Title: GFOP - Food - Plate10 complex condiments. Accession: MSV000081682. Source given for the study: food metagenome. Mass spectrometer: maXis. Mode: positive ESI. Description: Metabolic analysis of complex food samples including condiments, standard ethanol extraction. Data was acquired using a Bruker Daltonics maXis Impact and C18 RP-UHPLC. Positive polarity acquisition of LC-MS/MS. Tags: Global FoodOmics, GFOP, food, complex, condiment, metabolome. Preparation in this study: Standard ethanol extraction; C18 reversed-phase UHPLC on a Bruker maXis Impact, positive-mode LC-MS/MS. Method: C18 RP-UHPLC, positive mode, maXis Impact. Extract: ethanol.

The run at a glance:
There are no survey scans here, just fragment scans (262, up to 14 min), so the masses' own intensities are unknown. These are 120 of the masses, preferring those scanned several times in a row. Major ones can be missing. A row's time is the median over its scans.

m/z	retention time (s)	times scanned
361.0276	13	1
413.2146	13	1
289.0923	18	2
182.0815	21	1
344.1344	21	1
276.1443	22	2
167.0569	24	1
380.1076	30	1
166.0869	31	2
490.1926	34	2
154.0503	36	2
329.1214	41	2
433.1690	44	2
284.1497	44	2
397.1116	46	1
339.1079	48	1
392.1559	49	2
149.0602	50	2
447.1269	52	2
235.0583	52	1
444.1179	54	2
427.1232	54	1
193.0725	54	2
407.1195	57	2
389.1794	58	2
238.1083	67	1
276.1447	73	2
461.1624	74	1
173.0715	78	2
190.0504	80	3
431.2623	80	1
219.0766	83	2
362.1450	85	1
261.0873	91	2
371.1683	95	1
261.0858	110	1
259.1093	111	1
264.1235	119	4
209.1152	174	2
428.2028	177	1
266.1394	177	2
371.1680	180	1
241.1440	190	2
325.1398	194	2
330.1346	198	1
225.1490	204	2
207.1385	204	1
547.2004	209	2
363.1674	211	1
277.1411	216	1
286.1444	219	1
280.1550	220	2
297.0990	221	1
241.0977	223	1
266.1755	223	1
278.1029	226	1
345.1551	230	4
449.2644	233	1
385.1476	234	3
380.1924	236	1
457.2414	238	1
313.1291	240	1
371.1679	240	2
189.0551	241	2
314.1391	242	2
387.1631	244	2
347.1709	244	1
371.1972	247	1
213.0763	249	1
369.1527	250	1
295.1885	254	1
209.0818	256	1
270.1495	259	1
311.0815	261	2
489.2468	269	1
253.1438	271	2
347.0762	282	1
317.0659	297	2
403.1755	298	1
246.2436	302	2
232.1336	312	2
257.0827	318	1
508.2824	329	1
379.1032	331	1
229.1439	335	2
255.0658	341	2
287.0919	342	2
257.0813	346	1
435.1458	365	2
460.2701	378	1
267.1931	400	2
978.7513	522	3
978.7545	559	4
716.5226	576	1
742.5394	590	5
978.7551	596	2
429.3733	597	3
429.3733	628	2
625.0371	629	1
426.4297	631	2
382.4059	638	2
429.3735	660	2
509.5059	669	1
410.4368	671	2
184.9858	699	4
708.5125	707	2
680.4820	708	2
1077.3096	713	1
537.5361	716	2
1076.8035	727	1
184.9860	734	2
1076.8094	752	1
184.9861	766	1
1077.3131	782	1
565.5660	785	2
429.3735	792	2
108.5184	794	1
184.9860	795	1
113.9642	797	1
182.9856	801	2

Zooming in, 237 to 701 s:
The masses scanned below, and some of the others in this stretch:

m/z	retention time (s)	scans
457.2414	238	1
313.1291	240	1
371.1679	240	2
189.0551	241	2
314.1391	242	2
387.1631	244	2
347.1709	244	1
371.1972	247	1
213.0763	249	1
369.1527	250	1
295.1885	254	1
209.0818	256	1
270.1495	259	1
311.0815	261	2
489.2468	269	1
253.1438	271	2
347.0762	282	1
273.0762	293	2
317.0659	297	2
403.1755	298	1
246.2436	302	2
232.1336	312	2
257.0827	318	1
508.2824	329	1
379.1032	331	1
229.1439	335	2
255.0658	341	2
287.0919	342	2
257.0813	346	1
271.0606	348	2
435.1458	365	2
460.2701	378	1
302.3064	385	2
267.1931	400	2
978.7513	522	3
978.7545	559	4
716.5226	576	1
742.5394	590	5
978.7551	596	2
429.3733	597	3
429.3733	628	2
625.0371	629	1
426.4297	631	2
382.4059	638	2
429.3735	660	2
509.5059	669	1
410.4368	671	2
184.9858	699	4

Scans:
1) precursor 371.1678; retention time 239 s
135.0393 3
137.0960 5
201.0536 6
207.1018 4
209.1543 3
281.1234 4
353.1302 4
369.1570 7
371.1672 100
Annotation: Best ion formula, uncertain: C16H28NaO8+. This scan alone may not settle the call.

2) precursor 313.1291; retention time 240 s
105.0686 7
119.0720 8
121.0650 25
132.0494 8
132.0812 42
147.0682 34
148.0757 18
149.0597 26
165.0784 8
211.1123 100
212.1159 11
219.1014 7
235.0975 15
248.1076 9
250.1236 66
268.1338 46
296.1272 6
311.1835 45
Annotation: Best ion formula, uncertain: C15H21O7+. The call may need more than this one scan. Much of the strong signal is not assigned to this ion.

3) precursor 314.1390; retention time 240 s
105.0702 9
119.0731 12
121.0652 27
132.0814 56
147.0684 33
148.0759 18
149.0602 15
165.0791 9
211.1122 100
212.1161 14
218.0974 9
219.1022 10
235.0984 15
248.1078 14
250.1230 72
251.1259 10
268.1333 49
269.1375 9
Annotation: Ion C18H20NO4+, likely [M+H]+ of C18H19NO4; structure open. (p = 1.00).
Annotated peaks:
105.0702 C8H9+
119.0731 C8H9N+•
121.0652 C8H9O+
132.0814 C9H10N+
147.0684 C9H9NO+•
148.0759 C9H10NO+
149.0602 C9H9O2+
211.1122 C15H15O+
218.0974 C16H12N+
219.1022 C13H15O3+ (loss of C5H5NO)
248.1078 C17H14NO+
250.1230 C17H16NO+ (loss of CH2O2 + H2O)
268.1333 C17H18NO2+ (loss of CH2O2)

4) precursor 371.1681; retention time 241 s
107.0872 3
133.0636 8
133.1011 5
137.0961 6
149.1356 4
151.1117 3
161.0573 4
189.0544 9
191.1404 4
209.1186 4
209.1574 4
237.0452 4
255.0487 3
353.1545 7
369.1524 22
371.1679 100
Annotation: Best ion formula, uncertain: C16H28NaO8+. (p = 0.75).
Annotated peaks:
133.0636 C7H10NaO+
133.1011 C10H13+
137.0961 C9H13O+
151.1117 C10H15O+
161.0573 C8H10NaO2+
189.0544 C11H9O3+
191.1404 C11H20NaO+
209.1186 C12H17O3+
255.0487 C9H12NaO7+
371.1679 precursor

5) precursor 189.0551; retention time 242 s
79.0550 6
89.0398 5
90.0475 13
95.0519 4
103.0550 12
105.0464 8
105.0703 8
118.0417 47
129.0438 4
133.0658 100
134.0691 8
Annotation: The ion is C11H9O3+. (p = 0.99).
Annotated peaks:
89.0398 C7H5+
90.0475 C7H6+•
103.0550 C8H7+ (loss of C3H2O3)
105.0703 C8H9+ (loss of C3O3)
118.0417 C8H6O+•
133.0658 C9H9O+ (loss of C2O2)

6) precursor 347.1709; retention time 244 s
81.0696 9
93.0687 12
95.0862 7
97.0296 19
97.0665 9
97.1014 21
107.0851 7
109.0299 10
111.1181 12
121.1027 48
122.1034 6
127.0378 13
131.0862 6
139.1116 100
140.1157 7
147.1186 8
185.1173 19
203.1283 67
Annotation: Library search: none. No confident formula. Mass differences fit C6H10O5 to 185.1173. By mass alone: 131.0862 C10H11+, 97.1014 C7H13+, 95.0862 C7H11+, 81.0696 C6H9+.

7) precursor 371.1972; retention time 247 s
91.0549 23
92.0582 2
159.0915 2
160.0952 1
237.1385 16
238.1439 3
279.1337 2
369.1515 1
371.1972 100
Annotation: Best ion formula, uncertain: C21H27N2O4+. (p = 0.58).
Annotated peaks:
91.0549 C7H7+
159.0915 C10H11N2+
237.1385 C16H17N2+
279.1337 C14H19N2O4+ (loss of C7H8)
371.1972 precursor

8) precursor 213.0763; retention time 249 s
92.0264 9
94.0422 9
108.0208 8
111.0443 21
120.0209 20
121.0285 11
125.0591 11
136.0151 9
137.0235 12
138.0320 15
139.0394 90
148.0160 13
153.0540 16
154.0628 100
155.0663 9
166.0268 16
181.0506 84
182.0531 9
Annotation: Tentatively Methyl syringate, COC(=O)c1cc(OC)c(O)c(OC)c1 or a related isomer (C10H12O5, [M+H]+). (p = 0.51). Likely class: Benzene and substituted derivatives.
Candidates for C10H12O5 [M+H]+, with the chance of each:
0.42 Methyl syringate, COC(=O)c1cc(OC)c(O)c(OC)c1
0.19 COC(=O)c1cc(O)c(OC)c(OC)c1
0.39 other
Annotated peaks:
111.0443 C6H7O2+
120.0209 C7H4O2+•
121.0285 C7H5O2+ (loss of C3H8O3)
125.0591 C7H9O2+ (loss of C3H4O3)
137.0235 C7H5O3+ (loss of C3H8O2)
138.0320 C7H6O3+•
139.0394 C7H7O3+ (loss of C3H6O2)
154.0628 C8H10O3+•
166.0268 C8H6O4+•
181.0506 C9H9O4+ (loss of CH4O)

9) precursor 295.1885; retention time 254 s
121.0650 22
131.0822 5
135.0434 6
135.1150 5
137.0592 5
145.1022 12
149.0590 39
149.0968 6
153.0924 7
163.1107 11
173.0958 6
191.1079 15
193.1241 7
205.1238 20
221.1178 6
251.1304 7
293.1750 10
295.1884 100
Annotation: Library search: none. No confident formula. By mass alone: 131.0822 C5H11N2O2+.

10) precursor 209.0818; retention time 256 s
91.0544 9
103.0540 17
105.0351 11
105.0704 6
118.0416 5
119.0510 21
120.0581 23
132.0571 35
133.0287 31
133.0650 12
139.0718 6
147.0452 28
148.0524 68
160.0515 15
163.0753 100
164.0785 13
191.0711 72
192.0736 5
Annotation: Putatively 3,4-Dimethoxycinnamic acid (C11H12O4, [M+H]+): C(=Cc1ccc(OC)c(OC)c1)C(=O)O. Class: Phenylpropanoids and polyketides / Cinnamic acids and derivatives.
Annotated peaks:
91.0544 C7H7+ benzyl/tropylium
103.0540 C8H7+
105.0704 C8H9+
120.0581 C8H8O+•
132.0571 C9H8O+•
133.0287 C8H5O2+ (loss of C3H8O2)
133.0650 C9H9O+ (loss of C2H4O3)
147.0452 C9H7O2+ coumaroyl acylium
148.0524 C9H8O2+•
160.0515 C10H8O2+•
163.0753 C10H11O2+ (loss of CH2O2)
191.0711 C11H11O3+ (loss of H2O)

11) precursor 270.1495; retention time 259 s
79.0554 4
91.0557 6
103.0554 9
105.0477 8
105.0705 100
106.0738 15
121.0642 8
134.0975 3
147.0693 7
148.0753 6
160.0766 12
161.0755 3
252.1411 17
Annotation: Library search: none. Ranked ion formulas (unconfirmed): C17H20NO2+, score 0.90. The first would be C17H19NO2 as [M+H]+. If C17H20NO2+: assigned ions: 160.0766 C10H10NO+, 148.0753 C9H10NO+, 121.0642 C8H9O+, 105.0705 C8H9+, 103.0554 C8H7+.

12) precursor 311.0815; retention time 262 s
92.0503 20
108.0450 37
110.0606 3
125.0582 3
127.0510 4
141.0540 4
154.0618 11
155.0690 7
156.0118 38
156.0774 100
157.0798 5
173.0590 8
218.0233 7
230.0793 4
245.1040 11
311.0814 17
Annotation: [M+H]+ of C12H14N4O4S, probably Sulfadimethoxine, COc1cc(NS(=O)(=O)c2ccc(N)cc2)nc(OC)n1. (p = 0.79). Likely class: Benzene and substituted derivatives.
Candidates for C12H14N4O4S [M+H]+, with the chance of each:
0.79 Sulfadimethoxine, COc1cc(NS(=O)(=O)c2ccc(N)cc2)nc(OC)n1
0.09 sulphamoprine, COc1cc(OC)nc(NS(=O)(=O)c2ccc(N)cc2)n1
0.05 Sulfadoxine, COc1ncnc(NS(=O)(=O)c2ccc(N)cc2)c1OC
0.07 other
Annotated peaks:
92.0503 C6H6N+
108.0450 C6H6NO+
154.0618 C6H8N3O2+
156.0118 C6H6NO2S+
156.0774 C6H10N3O2+
218.0233 C6H8N3O4S+ (loss of C6H7N)
245.1040 C12H13N4O2+ (loss of H2O2S)
311.0814 precursor

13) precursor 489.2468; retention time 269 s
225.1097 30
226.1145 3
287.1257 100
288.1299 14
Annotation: Ion C25H38NaO8+, likely [M+Na]+ of C25H38O8; structure open. (p = 0.93).
Annotated peaks:
225.1097 C10H18NaO4+
287.1257 C15H20NaO4+

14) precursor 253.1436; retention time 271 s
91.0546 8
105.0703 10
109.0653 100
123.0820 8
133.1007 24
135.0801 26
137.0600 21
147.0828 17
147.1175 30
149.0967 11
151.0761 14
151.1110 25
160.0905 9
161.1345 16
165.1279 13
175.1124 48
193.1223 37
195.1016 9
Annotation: The ion is C14H21O4+. (p = 1.00).
Annotated peaks:
91.0546 C7H7+
105.0703 C8H9+
109.0653 C7H9O+
133.1007 C10H13+
135.0801 C9H11O+
137.0600 C8H9O2+
147.1175 C11H15+
149.0967 C10H13O+
151.0761 C9H11O2+
165.1279 C11H17O+ (loss of C3H4O3)
175.1124 C12H15O+ (loss of C2H6O3)
193.1223 C12H17O2+ (loss of C2H4O2)
195.1016 C11H15O3+ (loss of C3H6O)

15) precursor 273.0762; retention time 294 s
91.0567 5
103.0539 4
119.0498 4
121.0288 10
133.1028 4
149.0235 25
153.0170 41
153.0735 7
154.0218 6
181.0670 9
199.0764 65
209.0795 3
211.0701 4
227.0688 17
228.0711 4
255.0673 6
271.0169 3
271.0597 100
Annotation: Ion C15H13O5+, likely [M+H]+ of C15H12O5; structure open.

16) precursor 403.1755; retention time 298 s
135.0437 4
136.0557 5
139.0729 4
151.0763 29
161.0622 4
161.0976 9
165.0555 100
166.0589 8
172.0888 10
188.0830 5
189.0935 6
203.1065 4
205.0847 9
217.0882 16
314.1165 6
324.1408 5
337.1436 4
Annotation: Tentatively Magnone a, COc1ccc(C(=O)C2COC(c3ccc(OC)c(OC)c3)C2CO)cc1OC or a related isomer (C22H26O7, [M+H]+). (p = 0.52). Likely class: Furanoid lignans.
Candidates for C22H26O7 [M+H]+, with the chance of each:
0.33 Magnone a, COc1ccc(C(=O)C2COC(c3ccc(OC)c(OC)c3)C2CO)cc1OC
0.67 other
Annotated peaks:
135.0437 C8H7O2+
151.0763 C9H11O2+
165.0555 C9H9O3+
203.1065 C13H15O2+

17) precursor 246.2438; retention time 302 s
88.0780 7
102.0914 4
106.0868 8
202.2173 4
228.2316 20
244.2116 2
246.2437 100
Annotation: The ion is C14H32NO2+. This scan alone may not settle the call.

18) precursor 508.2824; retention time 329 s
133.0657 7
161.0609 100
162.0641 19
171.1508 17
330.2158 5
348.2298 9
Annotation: Best ion formula, uncertain: C29H38N3O5+. (p = 0.64).
Annotated peaks:
133.0657 C9H9O+
161.0609 C10H9O2+
348.2298 C19H30N3O3+

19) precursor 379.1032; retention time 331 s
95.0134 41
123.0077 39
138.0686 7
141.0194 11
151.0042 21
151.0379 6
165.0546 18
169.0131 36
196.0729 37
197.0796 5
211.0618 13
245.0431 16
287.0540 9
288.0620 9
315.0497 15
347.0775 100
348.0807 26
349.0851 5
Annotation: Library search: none. No confident formula. Mass differences fit CH4O to 347.0775. By mass alone: 95.0134 C5H3O2+.

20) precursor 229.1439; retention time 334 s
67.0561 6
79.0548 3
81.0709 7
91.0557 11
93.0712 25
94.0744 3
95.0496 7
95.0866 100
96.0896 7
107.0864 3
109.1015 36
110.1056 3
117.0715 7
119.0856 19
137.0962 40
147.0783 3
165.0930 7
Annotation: Best ion formula, uncertain: C12H21O4+. The call may need more than this one scan. (p = 0.77).
Annotated peaks:
81.0709 C6H9+
93.0712 C7H9+
95.0496 C6H7O+
95.0866 C7H11+
109.1015 C8H13+
119.0856 C9H11+
137.0962 C9H13O+ (loss of C3H8O3)

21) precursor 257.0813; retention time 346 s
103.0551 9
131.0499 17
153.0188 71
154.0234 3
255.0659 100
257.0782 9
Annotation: [M+H]+ of C15H12O4; best candidate, uncertain: Pinocembrin, O=C1CC(c2ccccc2)Oc2cc(O)cc(O)c21.

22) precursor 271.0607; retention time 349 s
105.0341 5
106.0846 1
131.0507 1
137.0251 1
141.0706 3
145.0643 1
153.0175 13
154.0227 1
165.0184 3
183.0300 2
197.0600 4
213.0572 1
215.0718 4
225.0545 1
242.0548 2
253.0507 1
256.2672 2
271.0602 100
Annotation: Best ion formula, uncertain: C15H11O5+. The call may need more than this one scan. (p = 0.55).
Annotated peaks:
105.0341 C7H5O+
141.0706 C11H9+
165.0184 C8H5O4+
183.0300 C8H7O5+ (loss of C7H4)
197.0600 C13H9O2+ (loss of C2H2O3)
215.0718 C13H11O3+ (loss of C2O2)
225.0545 C14H9O3+ (loss of CH2O2)
253.0507 C15H9O4+ (loss of H2O)
271.0602 precursor

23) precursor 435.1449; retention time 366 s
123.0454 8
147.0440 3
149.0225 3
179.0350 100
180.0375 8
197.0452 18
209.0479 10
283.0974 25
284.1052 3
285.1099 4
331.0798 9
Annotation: Ion C25H23O7+, likely [M+H]+ of C25H22O7; structure open. (p = 0.90). Likely class: Flavonoids.
Candidates for C25H22O7 [M+H]+, with the chance of each:
0.45 COc1cc(O)c(C(=O)C=Cc2ccccc2)c2c1CC(O)C(c1cc(O)cc(O)c1)O2
0.55 other
Annotated peaks:
123.0454 C7H7O2+
179.0350 C9H7O4+
197.0452 C9H9O5+
283.0974 C17H15O4+

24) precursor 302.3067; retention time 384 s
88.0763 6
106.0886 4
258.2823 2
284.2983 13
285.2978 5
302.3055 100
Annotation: The ion is C18H40NO2+. This scan alone may not settle the call.

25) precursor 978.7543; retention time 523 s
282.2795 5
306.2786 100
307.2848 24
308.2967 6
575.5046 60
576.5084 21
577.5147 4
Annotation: The ion is C57H105NO9P+.

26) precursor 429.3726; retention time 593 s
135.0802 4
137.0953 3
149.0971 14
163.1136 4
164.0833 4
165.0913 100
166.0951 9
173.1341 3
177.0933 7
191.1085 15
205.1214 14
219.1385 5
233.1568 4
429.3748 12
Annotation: The ion is C29H49O2+. (p = 0.93). Likely class: Prenol lipids. This scan alone may not settle the call.
Annotated peaks:
149.0971 C10H13O+
165.0913 C10H13O2+
219.1385 C14H19O2+
429.3748 precursor

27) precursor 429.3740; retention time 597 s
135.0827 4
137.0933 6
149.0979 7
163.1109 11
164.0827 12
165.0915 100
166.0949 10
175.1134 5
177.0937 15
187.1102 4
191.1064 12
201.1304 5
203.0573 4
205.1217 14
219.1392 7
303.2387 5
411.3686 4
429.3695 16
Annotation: The ion is C29H49O2+. (p = 0.96). Likely class: Prenol lipids. This scan alone may not settle the call.
Candidates for C29H48O2 [M+H]+, with the chance of each:
0.23 Cc1c(C)c2c(c(C)c1O)CCC(C)(C=CCC(C)CCCC(C)CCCC(C)C)O2
0.77 other
Annotated peaks:
164.0827 C10H12O2+•
165.0915 C10H13O2+
191.1064 C12H15O2+
219.1392 C14H19O2+
429.3695 precursor

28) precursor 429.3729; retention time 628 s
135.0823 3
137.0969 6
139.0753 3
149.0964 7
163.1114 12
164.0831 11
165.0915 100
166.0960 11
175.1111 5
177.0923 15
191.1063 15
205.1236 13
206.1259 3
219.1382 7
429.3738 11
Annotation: Ion C29H49O2+, likely [M+H]+ of C29H48O2; structure open. (p = 0.74). Likely class: Prenol lipids.
Annotated peaks:
137.0969 C9H13O+
149.0964 C10H13O+
163.1114 C11H15O+
164.0831 C10H12O2+•
165.0915 C10H13O2+
177.0923 C11H13O2+
191.1063 C12H15O2+
205.1236 C13H17O2+
219.1382 C14H19O2+
429.3738 precursor

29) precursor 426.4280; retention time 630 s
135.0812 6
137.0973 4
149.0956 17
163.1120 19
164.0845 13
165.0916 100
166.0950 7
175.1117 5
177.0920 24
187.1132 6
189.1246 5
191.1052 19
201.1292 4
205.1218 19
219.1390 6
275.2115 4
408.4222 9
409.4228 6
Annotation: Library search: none. No confident formula. By mass alone: 163.1120 C11H15O+, 135.0812 C9H11O+.

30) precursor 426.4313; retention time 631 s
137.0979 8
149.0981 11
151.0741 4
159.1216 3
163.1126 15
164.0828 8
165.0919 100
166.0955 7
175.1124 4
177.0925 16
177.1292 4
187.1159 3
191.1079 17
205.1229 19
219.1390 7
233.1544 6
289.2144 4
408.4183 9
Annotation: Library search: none. Ranked ion formulas (unconfirmed): C27H56NO2+, score 0.94. The first would be C27H55NO2 as [M+H]+. By mass alone: 165.0919 C10H13O2+, 163.1126 C11H15O+.

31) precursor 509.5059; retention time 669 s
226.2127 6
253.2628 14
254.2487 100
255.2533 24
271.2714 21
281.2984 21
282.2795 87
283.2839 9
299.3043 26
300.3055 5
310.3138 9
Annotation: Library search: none. Ranked ion formulas (unconfirmed): C32H65N2O2+, score 0.21.

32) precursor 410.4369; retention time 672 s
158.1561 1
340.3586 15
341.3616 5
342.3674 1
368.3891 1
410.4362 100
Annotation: Ion C27H56NO+, likely [M+H]+ of C27H55NO; structure open. (p = 0.89).
Candidates for C27H55NO [M+H]+, with the chance of each:
0.14 N-[(2R)-2-methylbutyl]docosanamide, CCCCCCCCCCCCCCCCCCCCCC(=O)NCC(C)CC
0.08 N-pentyldocosanamide, CCCCCCCCCCCCCCCCCCCCCC(=O)NCCCCC
0.04 CCCCCCCCCCCCCCCCCCCCCC(=O)NCCC(C)C (in silico)
0.74 other
Annotated peaks:
340.3586 C22H46NO+ (loss of C5H10)
368.3891 C24H50NO+ (loss of C3H6)
410.4362 precursor

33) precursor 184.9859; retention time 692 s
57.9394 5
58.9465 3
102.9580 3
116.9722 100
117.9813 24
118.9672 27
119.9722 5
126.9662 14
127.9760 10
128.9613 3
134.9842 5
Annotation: Likely inorganic or metal-containing ion. (p = 0.80)

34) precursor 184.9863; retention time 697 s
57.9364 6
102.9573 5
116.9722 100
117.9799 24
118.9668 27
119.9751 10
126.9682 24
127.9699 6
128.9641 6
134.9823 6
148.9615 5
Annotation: Likely inorganic or metal-containing ion. (p = 0.80)

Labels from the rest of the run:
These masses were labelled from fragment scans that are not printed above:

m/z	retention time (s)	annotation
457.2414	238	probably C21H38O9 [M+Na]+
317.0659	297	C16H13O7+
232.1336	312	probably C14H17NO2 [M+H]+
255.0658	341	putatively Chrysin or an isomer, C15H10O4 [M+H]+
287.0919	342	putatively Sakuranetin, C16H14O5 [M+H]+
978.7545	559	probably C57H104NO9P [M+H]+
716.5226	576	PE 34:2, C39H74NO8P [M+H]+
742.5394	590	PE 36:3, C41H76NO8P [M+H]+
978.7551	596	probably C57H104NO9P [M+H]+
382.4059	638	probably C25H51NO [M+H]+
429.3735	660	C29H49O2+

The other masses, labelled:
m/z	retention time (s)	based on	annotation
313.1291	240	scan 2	tentatively C15H21O7+ (the spectrum may be mixed)
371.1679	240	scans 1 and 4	tentatively C16H28NaO8+
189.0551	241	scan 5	C11H9O3+
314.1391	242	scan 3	probably C18H19NO4 [M+H]+
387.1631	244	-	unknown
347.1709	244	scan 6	unknown
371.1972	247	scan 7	tentatively C21H27N2O4+
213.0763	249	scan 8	tentatively Methyl syringate or an isomer, C10H12O5 [M+H]+
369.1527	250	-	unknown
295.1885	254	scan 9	unknown
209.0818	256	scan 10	putatively 3,4-Dimethoxycinnamic acid, C11H12O4 [M+H]+
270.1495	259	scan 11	unknown
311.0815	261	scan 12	likely Sulfadimethoxine, C12H14N4O4S [M+H]+, often an added standard
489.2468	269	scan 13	probably C25H38O8 [M+Na]+
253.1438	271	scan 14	C14H21O4+
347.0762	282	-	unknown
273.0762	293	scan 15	probably C15H12O5 [M+H]+
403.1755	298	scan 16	tentatively Magnone a or an isomer, C22H26O7 [M+H]+
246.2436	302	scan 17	probably C14H32NO2+
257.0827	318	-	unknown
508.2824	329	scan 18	tentatively C29H38N3O5+
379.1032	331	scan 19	unknown
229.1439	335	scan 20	tentatively C12H21O4+
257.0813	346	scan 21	tentatively Pinocembrin, C15H12O4 [M+H]+
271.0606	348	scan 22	tentatively C15H11O5+
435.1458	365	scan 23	probably C25H22O7 [M+H]+
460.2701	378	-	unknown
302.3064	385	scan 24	probably C18H40NO2+
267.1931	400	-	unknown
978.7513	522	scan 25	probably C57H105NO9P+
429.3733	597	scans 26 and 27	probably C29H49O2+
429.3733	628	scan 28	probably C29H48O2 [M+H]+
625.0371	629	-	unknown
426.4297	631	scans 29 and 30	unknown
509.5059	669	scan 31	unknown
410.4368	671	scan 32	probably C27H55NO [M+H]+
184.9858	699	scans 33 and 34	probably an inorganic or metal-containing ion